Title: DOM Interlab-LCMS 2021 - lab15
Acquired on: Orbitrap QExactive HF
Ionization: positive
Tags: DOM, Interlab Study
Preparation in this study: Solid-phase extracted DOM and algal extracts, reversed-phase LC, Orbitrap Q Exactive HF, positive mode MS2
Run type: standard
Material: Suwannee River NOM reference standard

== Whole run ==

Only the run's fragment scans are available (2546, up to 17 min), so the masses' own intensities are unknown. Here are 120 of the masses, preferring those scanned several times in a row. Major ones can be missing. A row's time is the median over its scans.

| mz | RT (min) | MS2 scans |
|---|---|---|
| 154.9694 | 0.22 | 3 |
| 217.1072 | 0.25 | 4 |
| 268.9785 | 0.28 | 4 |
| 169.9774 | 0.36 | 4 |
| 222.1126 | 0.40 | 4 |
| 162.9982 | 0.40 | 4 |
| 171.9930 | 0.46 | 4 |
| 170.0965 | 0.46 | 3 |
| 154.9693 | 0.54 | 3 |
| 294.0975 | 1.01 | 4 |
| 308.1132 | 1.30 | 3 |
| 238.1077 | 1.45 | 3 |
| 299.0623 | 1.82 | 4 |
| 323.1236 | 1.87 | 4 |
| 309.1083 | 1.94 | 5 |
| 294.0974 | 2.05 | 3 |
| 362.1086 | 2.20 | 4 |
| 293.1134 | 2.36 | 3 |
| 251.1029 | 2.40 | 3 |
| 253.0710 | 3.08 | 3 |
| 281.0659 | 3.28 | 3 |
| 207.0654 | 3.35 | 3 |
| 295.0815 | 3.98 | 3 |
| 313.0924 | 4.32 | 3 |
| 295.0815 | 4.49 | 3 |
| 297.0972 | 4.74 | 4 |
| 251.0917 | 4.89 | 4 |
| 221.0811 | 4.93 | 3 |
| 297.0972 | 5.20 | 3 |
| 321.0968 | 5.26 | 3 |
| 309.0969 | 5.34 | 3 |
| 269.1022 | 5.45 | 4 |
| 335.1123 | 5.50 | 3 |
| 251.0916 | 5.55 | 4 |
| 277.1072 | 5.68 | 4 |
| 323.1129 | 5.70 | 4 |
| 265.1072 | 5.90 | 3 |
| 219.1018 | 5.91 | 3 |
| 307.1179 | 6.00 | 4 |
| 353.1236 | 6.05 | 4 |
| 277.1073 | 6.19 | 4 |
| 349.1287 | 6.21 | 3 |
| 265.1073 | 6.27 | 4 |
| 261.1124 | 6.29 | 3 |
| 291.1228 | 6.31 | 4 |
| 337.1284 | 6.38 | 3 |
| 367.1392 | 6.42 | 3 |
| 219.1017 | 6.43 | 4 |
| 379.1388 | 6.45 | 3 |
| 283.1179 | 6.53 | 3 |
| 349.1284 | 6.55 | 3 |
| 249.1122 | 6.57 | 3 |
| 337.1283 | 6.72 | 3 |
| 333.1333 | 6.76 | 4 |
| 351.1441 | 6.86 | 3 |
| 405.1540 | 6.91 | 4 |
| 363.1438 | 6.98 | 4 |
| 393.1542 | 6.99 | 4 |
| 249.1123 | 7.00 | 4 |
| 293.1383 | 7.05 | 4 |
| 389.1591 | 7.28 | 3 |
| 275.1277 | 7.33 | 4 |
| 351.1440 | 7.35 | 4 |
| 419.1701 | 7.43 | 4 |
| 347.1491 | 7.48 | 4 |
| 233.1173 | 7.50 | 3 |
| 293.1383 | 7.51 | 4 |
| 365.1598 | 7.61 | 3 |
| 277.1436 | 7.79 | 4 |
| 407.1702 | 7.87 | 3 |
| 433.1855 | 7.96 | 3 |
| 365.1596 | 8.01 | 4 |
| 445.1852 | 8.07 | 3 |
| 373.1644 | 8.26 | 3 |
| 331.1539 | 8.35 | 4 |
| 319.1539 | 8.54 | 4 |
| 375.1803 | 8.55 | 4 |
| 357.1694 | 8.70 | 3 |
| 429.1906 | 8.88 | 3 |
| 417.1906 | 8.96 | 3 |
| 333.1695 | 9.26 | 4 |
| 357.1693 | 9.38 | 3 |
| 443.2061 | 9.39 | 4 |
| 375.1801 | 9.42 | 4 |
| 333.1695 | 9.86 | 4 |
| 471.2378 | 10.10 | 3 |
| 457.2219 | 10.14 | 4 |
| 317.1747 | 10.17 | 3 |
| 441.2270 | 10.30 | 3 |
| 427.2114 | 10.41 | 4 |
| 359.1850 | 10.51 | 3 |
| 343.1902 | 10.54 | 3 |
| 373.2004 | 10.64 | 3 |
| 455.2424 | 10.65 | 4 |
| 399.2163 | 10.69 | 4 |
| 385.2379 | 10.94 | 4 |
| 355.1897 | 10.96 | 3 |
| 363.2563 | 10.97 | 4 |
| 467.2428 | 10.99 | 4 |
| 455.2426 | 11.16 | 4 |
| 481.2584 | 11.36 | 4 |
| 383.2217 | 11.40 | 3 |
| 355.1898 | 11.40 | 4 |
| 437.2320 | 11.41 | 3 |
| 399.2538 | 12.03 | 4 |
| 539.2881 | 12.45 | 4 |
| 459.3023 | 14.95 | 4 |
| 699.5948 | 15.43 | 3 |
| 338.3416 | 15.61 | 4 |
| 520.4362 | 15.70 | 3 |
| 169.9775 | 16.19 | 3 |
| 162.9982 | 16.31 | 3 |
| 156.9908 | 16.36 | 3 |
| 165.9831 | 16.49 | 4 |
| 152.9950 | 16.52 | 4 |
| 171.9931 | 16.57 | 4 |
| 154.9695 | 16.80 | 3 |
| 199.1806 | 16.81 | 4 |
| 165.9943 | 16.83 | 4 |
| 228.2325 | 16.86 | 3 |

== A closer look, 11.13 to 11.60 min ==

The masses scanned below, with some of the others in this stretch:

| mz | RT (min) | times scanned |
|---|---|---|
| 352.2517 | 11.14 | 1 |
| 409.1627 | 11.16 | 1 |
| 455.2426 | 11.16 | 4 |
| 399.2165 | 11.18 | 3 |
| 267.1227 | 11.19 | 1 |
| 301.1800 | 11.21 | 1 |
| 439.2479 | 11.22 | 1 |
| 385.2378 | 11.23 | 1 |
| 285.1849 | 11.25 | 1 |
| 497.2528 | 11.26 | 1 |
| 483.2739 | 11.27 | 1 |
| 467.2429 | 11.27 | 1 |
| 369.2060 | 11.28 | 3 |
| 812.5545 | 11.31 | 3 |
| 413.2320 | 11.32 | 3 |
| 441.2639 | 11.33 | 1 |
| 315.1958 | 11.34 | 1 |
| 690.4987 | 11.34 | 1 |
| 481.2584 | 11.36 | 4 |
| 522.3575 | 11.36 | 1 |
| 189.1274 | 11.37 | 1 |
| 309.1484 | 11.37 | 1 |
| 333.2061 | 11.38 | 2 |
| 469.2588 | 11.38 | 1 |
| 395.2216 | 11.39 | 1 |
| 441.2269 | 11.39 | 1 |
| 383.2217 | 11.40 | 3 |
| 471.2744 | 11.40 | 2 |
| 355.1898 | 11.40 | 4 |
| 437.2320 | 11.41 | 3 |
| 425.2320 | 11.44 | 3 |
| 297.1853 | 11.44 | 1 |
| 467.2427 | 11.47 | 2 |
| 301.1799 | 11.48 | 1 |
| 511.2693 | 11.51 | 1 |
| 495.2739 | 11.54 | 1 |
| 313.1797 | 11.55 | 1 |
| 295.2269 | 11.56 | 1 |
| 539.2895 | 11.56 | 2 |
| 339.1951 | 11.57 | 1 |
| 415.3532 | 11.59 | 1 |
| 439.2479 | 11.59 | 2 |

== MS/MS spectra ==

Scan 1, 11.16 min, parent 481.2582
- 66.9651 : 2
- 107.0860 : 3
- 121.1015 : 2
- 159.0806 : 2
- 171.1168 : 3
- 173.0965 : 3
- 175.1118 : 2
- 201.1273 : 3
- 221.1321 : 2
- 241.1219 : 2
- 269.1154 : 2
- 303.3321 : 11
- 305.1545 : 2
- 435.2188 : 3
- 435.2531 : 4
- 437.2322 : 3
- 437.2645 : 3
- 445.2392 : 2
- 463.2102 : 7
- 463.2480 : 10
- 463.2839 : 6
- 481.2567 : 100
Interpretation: Mass differences fit 2 H2O to 445.2392, C2H6O to 435.2188. Fragments with one fitting formula: 121.1015 C9H13+, 107.0860 C8H11+. No confident formula. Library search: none.

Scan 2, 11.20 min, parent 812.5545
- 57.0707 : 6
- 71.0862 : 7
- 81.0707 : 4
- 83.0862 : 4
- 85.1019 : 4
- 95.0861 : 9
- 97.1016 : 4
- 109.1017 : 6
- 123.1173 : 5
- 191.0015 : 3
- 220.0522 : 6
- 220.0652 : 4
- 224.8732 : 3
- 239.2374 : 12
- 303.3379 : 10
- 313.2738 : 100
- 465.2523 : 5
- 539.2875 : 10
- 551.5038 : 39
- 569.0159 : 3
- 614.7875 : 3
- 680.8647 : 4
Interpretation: Level 3: SQDG 16:0_16:0 | C41H78O12S | [M+NH4]+.
Peaks:
57.0707 C4H9+
71.0862 C5H11+
81.0707 C6H9+
83.0862 C6H11+
85.1019 C6H13+
95.0861 C7H11+
109.1017 C8H13+
123.1173 C9H15+
220.0652 C8H14NO4S+
239.2374 C16H31O+
313.2738 C19H37O3+
465.2523 C22H41O8S+
551.5038 C35H67O4+

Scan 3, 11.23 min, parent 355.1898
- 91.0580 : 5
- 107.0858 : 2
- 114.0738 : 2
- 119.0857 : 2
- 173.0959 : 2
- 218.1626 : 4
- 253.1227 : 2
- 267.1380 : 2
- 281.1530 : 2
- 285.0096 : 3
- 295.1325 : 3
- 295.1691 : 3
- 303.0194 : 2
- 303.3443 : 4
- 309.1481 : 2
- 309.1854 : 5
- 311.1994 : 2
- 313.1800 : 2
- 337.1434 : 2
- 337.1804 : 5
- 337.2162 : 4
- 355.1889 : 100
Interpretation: Mass differences fit H2O to 337.1804, CH2O2 to 309.1854, C2H6O to 309.1481, C2H4O2 to 295.1691. Tentative formulas, best first: C14H31N2O6S+ 0.74. Top candidate: [M+H]+ of C14H30N2O6S. If C14H31N2O6S+: fragment formulas: 337.1804 C14H29N2O5S+, 313.1800 C12H29N2O5S+, 309.1854 C13H29N2O4S+, 309.1481 C12H25N2O5S+, 295.1691 C12H27N2O4S+, 295.1325 C11H23N2O5S+, 281.1530 C11H25N2O4S+, 267.1380 C10H23N2O4S+, 253.1227 C9H21N2O4S+, 173.0959 C12H13O+, 119.0857 C9H11+, 107.0858 C8H11+, 91.0580 C4H11S+. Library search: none.

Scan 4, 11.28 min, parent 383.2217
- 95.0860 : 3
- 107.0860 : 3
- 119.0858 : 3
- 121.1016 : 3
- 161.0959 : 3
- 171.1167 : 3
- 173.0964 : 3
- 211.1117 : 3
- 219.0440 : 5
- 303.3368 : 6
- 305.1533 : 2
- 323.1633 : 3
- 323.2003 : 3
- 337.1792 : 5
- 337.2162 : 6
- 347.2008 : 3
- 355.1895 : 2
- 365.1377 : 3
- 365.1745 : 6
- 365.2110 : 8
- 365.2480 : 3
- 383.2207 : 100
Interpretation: Fragments with one fitting formula: 121.1016 C9H13+, 119.0858 C9H11+, 107.0860 C8H11+, 95.0860 C7H11+. No confident formula. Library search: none.

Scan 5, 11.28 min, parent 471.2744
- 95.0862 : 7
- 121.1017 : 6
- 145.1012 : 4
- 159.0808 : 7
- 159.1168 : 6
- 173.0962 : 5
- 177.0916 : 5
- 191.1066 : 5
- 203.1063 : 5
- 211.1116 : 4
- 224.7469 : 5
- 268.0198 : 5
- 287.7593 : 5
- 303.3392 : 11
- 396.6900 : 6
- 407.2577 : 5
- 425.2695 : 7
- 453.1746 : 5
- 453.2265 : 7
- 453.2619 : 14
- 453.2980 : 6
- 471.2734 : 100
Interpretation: Tentative composition C28H39O6+.

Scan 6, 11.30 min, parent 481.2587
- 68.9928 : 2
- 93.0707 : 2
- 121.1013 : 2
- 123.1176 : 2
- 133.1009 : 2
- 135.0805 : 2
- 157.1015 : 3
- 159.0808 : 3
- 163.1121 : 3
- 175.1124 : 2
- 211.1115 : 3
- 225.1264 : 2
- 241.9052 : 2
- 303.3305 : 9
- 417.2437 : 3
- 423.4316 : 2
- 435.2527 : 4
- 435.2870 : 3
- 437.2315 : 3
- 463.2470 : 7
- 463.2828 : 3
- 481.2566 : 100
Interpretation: Mass differences fit CH2O2 + H2O to 417.2437. Fragments with one fitting formula: 163.1121 C11H15O+, 157.1015 C12H13+, 123.1176 C9H15+, 121.1013 C9H13+, 93.0707 C7H9+. No confident formula. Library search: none.

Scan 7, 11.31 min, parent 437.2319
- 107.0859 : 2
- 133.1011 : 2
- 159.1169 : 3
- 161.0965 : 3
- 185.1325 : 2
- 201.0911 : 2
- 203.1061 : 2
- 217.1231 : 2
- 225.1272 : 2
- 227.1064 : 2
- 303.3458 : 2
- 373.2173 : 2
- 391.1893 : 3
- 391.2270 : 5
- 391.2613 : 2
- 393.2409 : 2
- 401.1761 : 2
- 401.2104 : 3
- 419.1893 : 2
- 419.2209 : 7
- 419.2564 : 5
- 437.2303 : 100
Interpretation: Mass differences fit CH2O2 to 391.2270, CH2O2 + H2O to 373.2173. Fragments with one fitting formula: 133.1011 C10H13+, 107.0859 C8H11+. No confident formula. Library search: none.

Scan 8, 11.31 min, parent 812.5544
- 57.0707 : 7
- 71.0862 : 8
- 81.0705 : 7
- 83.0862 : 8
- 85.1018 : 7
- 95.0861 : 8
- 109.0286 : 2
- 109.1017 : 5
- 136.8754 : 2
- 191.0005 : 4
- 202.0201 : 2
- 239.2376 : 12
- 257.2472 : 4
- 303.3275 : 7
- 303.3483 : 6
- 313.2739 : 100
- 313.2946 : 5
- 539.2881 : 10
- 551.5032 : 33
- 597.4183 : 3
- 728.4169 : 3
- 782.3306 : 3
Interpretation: [M+NH4]+ of SQDG 16:0_16:0, C41H78O12S (rule-based lipid annotation).
Peaks:
57.0707 C4H9+
71.0862 C5H11+
81.0705 C6H9+
83.0862 C6H11+
85.1018 C6H13+
95.0861 C7H11+
109.1017 C8H13+
239.2376 C16H31O+
313.2739 C19H37O3+
313.2946 C20H41S+

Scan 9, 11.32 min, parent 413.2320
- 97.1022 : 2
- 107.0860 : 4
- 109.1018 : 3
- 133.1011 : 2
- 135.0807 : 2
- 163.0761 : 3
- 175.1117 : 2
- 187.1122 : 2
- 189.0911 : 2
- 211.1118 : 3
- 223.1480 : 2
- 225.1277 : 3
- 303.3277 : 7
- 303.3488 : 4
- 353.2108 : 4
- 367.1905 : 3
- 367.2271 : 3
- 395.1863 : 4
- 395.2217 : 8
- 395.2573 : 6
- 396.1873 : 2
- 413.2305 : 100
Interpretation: Mass differences fit CH2O2 to 367.2271. Fragments with one fitting formula: 135.0807 C9H11O+, 133.1011 C10H13+, 109.1018 C8H13+, 107.0860 C8H11+, 97.1022 C7H13+. No confident formula. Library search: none.

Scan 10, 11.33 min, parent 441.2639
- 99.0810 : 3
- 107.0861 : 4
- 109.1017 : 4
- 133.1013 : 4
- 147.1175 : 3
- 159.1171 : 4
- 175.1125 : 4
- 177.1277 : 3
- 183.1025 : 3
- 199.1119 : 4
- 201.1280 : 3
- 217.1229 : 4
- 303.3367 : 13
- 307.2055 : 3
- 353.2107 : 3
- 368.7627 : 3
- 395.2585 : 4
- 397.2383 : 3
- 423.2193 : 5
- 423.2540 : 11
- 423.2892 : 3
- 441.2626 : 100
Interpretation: Mass differences fit H2O to 423.2540. Fragments with one fitting formula: 159.1171 C12H15+, 147.1175 C11H15+, 133.1013 C10H13+, 109.1017 C8H13+, 107.0861 C8H11+, 99.0810 C6H11O+. No confident formula. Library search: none.

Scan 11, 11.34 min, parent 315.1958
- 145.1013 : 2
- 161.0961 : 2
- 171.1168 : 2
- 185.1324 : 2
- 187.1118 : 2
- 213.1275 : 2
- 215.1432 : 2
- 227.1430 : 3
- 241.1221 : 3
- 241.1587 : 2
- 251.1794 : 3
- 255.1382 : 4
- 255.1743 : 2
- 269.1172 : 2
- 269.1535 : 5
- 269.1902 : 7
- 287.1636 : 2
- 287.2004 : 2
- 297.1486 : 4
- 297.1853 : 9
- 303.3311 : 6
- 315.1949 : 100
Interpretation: Mass differences fit H2O to 297.1853. Fragments with one fitting formula: 145.1013 C11H13+. No confident formula. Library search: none.

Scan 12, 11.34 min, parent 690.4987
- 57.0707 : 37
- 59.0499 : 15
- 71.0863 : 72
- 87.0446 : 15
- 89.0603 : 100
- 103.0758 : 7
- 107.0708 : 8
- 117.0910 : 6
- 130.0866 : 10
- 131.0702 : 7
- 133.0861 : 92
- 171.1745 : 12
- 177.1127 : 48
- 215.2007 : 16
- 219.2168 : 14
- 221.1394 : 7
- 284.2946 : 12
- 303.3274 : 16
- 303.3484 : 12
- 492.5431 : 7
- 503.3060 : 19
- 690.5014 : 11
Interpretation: [M+NH4]+ of C33H68O13; best candidate, uncertain: CCCCCCCCCOCCOCCOCCOCCOCCOCCOCCOCCOCCOCCOCCOCCO. Likely class: Organooxygen compounds.
Chance of each structure for C33H68O13 [M+NH4]+:
CCCCCCCCCOCCOCCOCCOCCOCCOCCOCCOCCOCCOCCOCCOCCO, p=0.50
not listed, p=0.50
Peaks:
57.0707 C4H9+
59.0499 C3H7O+
71.0863 C5H11+
87.0446 C4H7O2+
89.0603 C4H9O2+
103.0758 C5H11O2+
107.0708 C4H11O3+
117.0910 C6H13O2+
131.0702 C6H11O3+
133.0861 C6H13O3+
171.1745 C11H23O+
177.1127 C8H17O4+
215.2007 C13H27O2+
221.1394 C10H21O5+
690.5014 precursor

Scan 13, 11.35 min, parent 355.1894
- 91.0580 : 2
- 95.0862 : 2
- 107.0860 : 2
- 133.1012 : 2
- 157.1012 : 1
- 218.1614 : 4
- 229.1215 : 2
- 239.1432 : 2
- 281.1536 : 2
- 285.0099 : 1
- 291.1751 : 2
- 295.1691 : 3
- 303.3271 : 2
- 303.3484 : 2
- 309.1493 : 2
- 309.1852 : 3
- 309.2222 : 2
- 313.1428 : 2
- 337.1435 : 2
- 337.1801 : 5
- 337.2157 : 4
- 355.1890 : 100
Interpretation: Mass differences fit H2O to 337.1801, CH2O2 to 309.1852, C2H6O to 309.1493, C2H4O2 to 295.1691. Fragments with one fitting formula: 133.1012 C10H13+, 107.0860 C8H11+, 95.0862 C7H11+. No confident formula. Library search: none.

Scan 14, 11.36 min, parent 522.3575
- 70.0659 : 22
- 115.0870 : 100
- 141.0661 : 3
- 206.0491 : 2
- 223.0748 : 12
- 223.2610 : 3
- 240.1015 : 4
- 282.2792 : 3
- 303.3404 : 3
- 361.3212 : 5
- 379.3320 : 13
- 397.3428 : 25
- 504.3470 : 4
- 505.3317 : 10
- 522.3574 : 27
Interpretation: Tentative composition C25H52N3O6S+.
Peaks:
70.0659 C4H8N+
115.0870 C5H11N2O+
240.1015 C7H18N3O4S+
397.3428 C23H45N2O3+ (C2H7NO3S lost)
504.3470 C25H50N3O5S+ (H2O lost)
505.3317 C25H49N2O6S+ (NH3 lost)
522.3574 precursor

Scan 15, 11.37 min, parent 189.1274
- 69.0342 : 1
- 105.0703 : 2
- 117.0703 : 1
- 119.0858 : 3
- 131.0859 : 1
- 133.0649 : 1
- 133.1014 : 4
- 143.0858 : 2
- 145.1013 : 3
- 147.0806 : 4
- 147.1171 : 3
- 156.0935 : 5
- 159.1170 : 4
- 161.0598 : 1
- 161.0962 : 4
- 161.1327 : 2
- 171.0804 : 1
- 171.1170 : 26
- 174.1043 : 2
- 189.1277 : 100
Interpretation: The ion is C13H17O+.
Peaks:
105.0703 C8H9+ (C5H8O lost)
119.0858 C9H11+ (C4H6O lost)
133.0649 C9H9O+ (C4H8 lost)
133.1014 C10H13+ (C3H4O lost)
143.0858 C11H11+ (C2H6O lost)
145.1013 C11H13+ (C2H4O lost)
147.0806 C10H11O+ (C3H6 lost)
147.1171 C11H15+ (C2H2O lost)
156.0935 C12H12+•
159.1170 C12H15+ (CH2O lost)
161.0962 C11H13O+ (C2H4 lost)
161.1327 C12H17+ (CO lost)
171.1170 C13H15+ (H2O lost)
189.1277 precursor

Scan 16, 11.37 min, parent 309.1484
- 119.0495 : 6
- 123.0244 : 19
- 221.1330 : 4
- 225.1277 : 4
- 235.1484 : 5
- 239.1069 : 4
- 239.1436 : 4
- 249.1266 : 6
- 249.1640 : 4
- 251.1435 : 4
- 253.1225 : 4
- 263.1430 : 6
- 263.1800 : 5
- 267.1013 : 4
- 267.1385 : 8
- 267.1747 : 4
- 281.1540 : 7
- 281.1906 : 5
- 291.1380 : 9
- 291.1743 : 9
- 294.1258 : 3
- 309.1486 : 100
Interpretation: The ion is C20H21O3+.
Peaks:
119.0495 C8H7O+ (C12H14O2 lost)
221.1330 C17H17+ (C3H4O3 lost)
225.1277 C16H17O+ (C4H4O2 lost)
235.1484 C18H19+ (C2H2O3 lost)
239.1069 C16H15O2+ (C4H6O lost)
239.1436 C17H19O+ (C3H2O2 lost)
251.1435 C18H19O+ (C2H2O2 lost)
253.1225 C17H17O2+ (C3H4O lost)
267.1385 C18H19O2+ (C2H2O lost)
281.1540 C19H21O2+ (CO lost)
294.1258 C19H18O3+•
309.1486 precursor

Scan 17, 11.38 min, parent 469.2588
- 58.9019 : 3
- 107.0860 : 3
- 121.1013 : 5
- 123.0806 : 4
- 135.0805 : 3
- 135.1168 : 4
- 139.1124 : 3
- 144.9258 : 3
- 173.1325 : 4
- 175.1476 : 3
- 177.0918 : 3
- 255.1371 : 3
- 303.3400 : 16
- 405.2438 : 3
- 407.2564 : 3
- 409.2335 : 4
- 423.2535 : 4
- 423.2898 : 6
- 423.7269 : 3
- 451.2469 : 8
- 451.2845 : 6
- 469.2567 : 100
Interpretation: Mass differences fit CH2O2 + H2O to 405.2438. Fragments with one fitting formula: 173.1325 C13H17+, 139.1124 C9H15O+, 135.1168 C10H15+, 123.0806 C8H11O+, 121.1013 C9H13+, 107.0860 C8H11+. No confident formula. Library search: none.

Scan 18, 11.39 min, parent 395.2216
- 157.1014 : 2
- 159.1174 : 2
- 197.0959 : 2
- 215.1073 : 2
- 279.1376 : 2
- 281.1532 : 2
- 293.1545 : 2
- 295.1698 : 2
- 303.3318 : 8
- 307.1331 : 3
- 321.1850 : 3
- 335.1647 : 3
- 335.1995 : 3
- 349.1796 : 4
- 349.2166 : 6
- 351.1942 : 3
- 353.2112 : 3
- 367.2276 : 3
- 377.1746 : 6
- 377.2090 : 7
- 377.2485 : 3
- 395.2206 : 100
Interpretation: Mass differences fit CO to 367.2276, CH2O2 to 349.2166. Fragments with one fitting formula: 159.1174 C12H15+, 157.1014 C12H13+. No confident formula. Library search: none.

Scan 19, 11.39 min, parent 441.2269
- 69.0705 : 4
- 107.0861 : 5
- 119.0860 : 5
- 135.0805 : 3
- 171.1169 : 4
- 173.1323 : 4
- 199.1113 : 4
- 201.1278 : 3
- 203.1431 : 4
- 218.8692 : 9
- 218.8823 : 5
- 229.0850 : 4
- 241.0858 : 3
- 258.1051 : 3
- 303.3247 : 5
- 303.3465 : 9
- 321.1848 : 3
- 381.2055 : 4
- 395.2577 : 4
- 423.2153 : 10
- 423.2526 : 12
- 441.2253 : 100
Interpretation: Fragments with one fitting formula: 171.1169 C13H15+, 119.0860 C9H11+, 107.0861 C8H11+, 69.0705 C5H9+. No confident formula. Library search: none.

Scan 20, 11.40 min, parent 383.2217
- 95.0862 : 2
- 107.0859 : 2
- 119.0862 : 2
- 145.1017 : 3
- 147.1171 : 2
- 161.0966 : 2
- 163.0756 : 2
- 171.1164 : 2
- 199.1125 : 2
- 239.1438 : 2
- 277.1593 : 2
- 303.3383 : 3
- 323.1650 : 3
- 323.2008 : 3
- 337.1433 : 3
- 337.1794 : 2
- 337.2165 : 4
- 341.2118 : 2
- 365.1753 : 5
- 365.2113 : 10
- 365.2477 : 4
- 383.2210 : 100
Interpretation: The ion is C24H31O4+.
Peaks:
95.0862 C7H11+
107.0859 C8H11+
119.0862 C9H11+
145.1017 C11H13+
147.1171 C11H15+
161.0966 C11H13O+
163.0756 C10H11O2+
199.1125 C14H15O+ (C10H16O3 lost)
239.1438 C17H19O+ (C7H12O3 lost)
277.1593 C20H21O+ (C4H10O3 lost)
323.1650 C21H23O3+ (C3H8O lost)
323.2008 C22H27O2+ (C2H4O2 lost)
337.2165 C23H29O2+ (CH2O2 lost)
341.2118 C22H29O3+ (C2H2O lost)
365.2113 C24H29O3+ (H2O lost)
383.2210 precursor

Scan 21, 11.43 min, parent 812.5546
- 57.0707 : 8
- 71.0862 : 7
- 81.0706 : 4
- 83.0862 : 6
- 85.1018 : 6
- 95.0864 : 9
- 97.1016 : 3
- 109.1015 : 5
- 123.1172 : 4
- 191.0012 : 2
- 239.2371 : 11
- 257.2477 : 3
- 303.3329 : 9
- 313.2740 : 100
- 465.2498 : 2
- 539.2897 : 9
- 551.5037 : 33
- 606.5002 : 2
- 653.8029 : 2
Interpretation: Lipid: SQDG 16:0_16:0 (C41H78O12S, [M+NH4]+).
Peaks:
57.0707 C4H9+
71.0862 C5H11+
81.0706 C6H9+
83.0862 C6H11+
85.1018 C6H13+
95.0864 C7H11+
109.1015 C8H13+
123.1172 C9H15+
239.2371 C16H31O+
313.2740 C19H37O3+
539.2897 C25H47O10S+
551.5037 C35H67O4+

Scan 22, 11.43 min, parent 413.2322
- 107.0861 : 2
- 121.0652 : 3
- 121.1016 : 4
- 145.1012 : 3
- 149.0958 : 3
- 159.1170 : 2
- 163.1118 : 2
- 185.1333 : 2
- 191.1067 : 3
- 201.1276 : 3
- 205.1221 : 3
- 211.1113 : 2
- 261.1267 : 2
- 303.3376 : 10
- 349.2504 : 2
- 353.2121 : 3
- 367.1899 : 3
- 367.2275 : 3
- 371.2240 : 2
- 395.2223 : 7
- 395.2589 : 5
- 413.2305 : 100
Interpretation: Mass differences fit H2O to 395.2223, C2H2O to 371.2240, CH2O2 to 367.2275, C2H4O2 to 353.2121. Fragments with one fitting formula: 159.1170 C12H15+, 145.1012 C11H13+, 121.1016 C9H13+, 121.0652 C8H9O+, 107.0861 C8H11+. No confident formula. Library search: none.

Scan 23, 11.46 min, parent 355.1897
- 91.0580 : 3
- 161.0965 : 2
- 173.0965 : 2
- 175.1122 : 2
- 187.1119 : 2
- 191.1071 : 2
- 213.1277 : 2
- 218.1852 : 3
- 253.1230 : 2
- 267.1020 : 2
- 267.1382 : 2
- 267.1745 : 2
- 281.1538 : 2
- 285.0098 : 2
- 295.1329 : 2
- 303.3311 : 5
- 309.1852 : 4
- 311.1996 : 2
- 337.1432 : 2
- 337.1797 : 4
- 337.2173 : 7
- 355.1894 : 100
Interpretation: Mass differences fit H2O to 337.1797, CH2O2 to 309.1852. No confident formula. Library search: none.

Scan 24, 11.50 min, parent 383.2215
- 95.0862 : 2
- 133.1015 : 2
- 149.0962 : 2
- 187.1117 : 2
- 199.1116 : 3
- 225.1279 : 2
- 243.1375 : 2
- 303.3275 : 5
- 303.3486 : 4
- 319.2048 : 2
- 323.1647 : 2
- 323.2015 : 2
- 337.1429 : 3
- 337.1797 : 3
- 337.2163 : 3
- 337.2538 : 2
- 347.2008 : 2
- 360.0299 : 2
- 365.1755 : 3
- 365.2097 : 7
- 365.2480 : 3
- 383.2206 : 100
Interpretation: Mass differences fit 2 H2O to 347.2008, CH2O2 to 337.2163, C2H4O2 to 323.2015. Fragments with one fitting formula: 133.1015 C10H13+, 95.0862 C7H11+. No confident formula. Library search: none.

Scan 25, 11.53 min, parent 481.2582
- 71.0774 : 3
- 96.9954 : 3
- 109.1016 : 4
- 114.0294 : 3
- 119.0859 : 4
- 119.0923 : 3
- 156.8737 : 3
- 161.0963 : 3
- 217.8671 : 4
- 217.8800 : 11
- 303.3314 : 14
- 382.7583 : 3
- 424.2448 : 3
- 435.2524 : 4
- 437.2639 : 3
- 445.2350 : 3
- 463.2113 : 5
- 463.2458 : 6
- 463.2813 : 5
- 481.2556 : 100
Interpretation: Fragments with one fitting formula: 119.0859 C9H11+, 109.1016 C8H13+. No confident formula. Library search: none.

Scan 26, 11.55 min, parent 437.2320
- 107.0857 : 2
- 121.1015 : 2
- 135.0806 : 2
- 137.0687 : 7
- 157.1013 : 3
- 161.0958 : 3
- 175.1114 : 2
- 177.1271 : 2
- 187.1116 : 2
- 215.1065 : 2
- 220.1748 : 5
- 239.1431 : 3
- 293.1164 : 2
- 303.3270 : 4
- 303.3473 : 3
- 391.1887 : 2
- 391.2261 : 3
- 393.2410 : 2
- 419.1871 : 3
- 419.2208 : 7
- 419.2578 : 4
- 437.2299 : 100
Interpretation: Fragments with one fitting formula: 157.1013 C12H13+, 121.1015 C9H13+, 107.0857 C8H11+. No confident formula. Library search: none.

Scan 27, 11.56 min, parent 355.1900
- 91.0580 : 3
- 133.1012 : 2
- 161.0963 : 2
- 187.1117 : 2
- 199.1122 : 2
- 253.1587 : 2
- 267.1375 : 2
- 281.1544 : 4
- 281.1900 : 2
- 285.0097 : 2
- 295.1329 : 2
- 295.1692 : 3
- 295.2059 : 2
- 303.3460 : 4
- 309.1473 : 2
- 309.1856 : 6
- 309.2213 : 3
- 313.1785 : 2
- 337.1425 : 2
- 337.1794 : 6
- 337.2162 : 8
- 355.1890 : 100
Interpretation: Mass differences fit CH2O2 to 309.1856, C2H4O2 to 295.1692, C2H2O3 to 281.1900. Fragments with one fitting formula: 133.1012 C10H13+. No confident formula. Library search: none.

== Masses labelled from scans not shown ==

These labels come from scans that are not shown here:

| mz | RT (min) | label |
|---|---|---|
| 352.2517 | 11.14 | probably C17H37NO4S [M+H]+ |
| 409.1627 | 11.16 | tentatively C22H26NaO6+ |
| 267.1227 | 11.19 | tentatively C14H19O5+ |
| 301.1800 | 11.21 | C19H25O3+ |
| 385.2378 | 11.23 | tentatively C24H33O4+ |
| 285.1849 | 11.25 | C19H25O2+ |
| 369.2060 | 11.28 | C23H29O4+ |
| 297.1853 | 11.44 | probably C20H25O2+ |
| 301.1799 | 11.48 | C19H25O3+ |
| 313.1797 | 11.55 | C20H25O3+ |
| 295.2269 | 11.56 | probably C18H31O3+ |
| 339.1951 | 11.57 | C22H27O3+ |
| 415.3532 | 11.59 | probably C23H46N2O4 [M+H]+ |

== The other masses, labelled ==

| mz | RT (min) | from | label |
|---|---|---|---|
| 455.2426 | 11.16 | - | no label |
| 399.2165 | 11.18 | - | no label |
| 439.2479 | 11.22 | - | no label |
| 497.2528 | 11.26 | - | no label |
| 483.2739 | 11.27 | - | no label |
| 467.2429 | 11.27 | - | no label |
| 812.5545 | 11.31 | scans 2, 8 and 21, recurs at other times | SQDG 16:0_16:0, C41H78O12S [M+NH4]+ (perhaps background, or a peak's tail) |
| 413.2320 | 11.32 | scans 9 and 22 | no label |
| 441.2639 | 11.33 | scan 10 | no label |
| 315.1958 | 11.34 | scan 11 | no label |
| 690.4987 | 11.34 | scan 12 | tentatively CCCCCCCCCOCCOCCOCCOCCOCCOCCOCCOCCOCCOCCOCCOCCO, C33H68O13 [M+NH4]+, usually a lab contaminant |
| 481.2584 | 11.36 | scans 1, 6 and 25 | no label |
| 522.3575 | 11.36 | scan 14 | tentatively C25H52N3O6S+ |
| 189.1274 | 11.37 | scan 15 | C13H17O+ |
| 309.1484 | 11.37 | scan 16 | C20H21O3+ |
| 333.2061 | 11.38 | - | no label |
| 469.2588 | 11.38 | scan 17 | no label |
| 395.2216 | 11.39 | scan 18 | no label |
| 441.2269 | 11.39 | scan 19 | no label |
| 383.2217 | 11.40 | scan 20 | C24H31O4+ |
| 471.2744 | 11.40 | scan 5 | tentatively C28H39O6+ |
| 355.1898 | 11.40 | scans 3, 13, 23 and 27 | no label |
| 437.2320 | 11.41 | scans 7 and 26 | no label |
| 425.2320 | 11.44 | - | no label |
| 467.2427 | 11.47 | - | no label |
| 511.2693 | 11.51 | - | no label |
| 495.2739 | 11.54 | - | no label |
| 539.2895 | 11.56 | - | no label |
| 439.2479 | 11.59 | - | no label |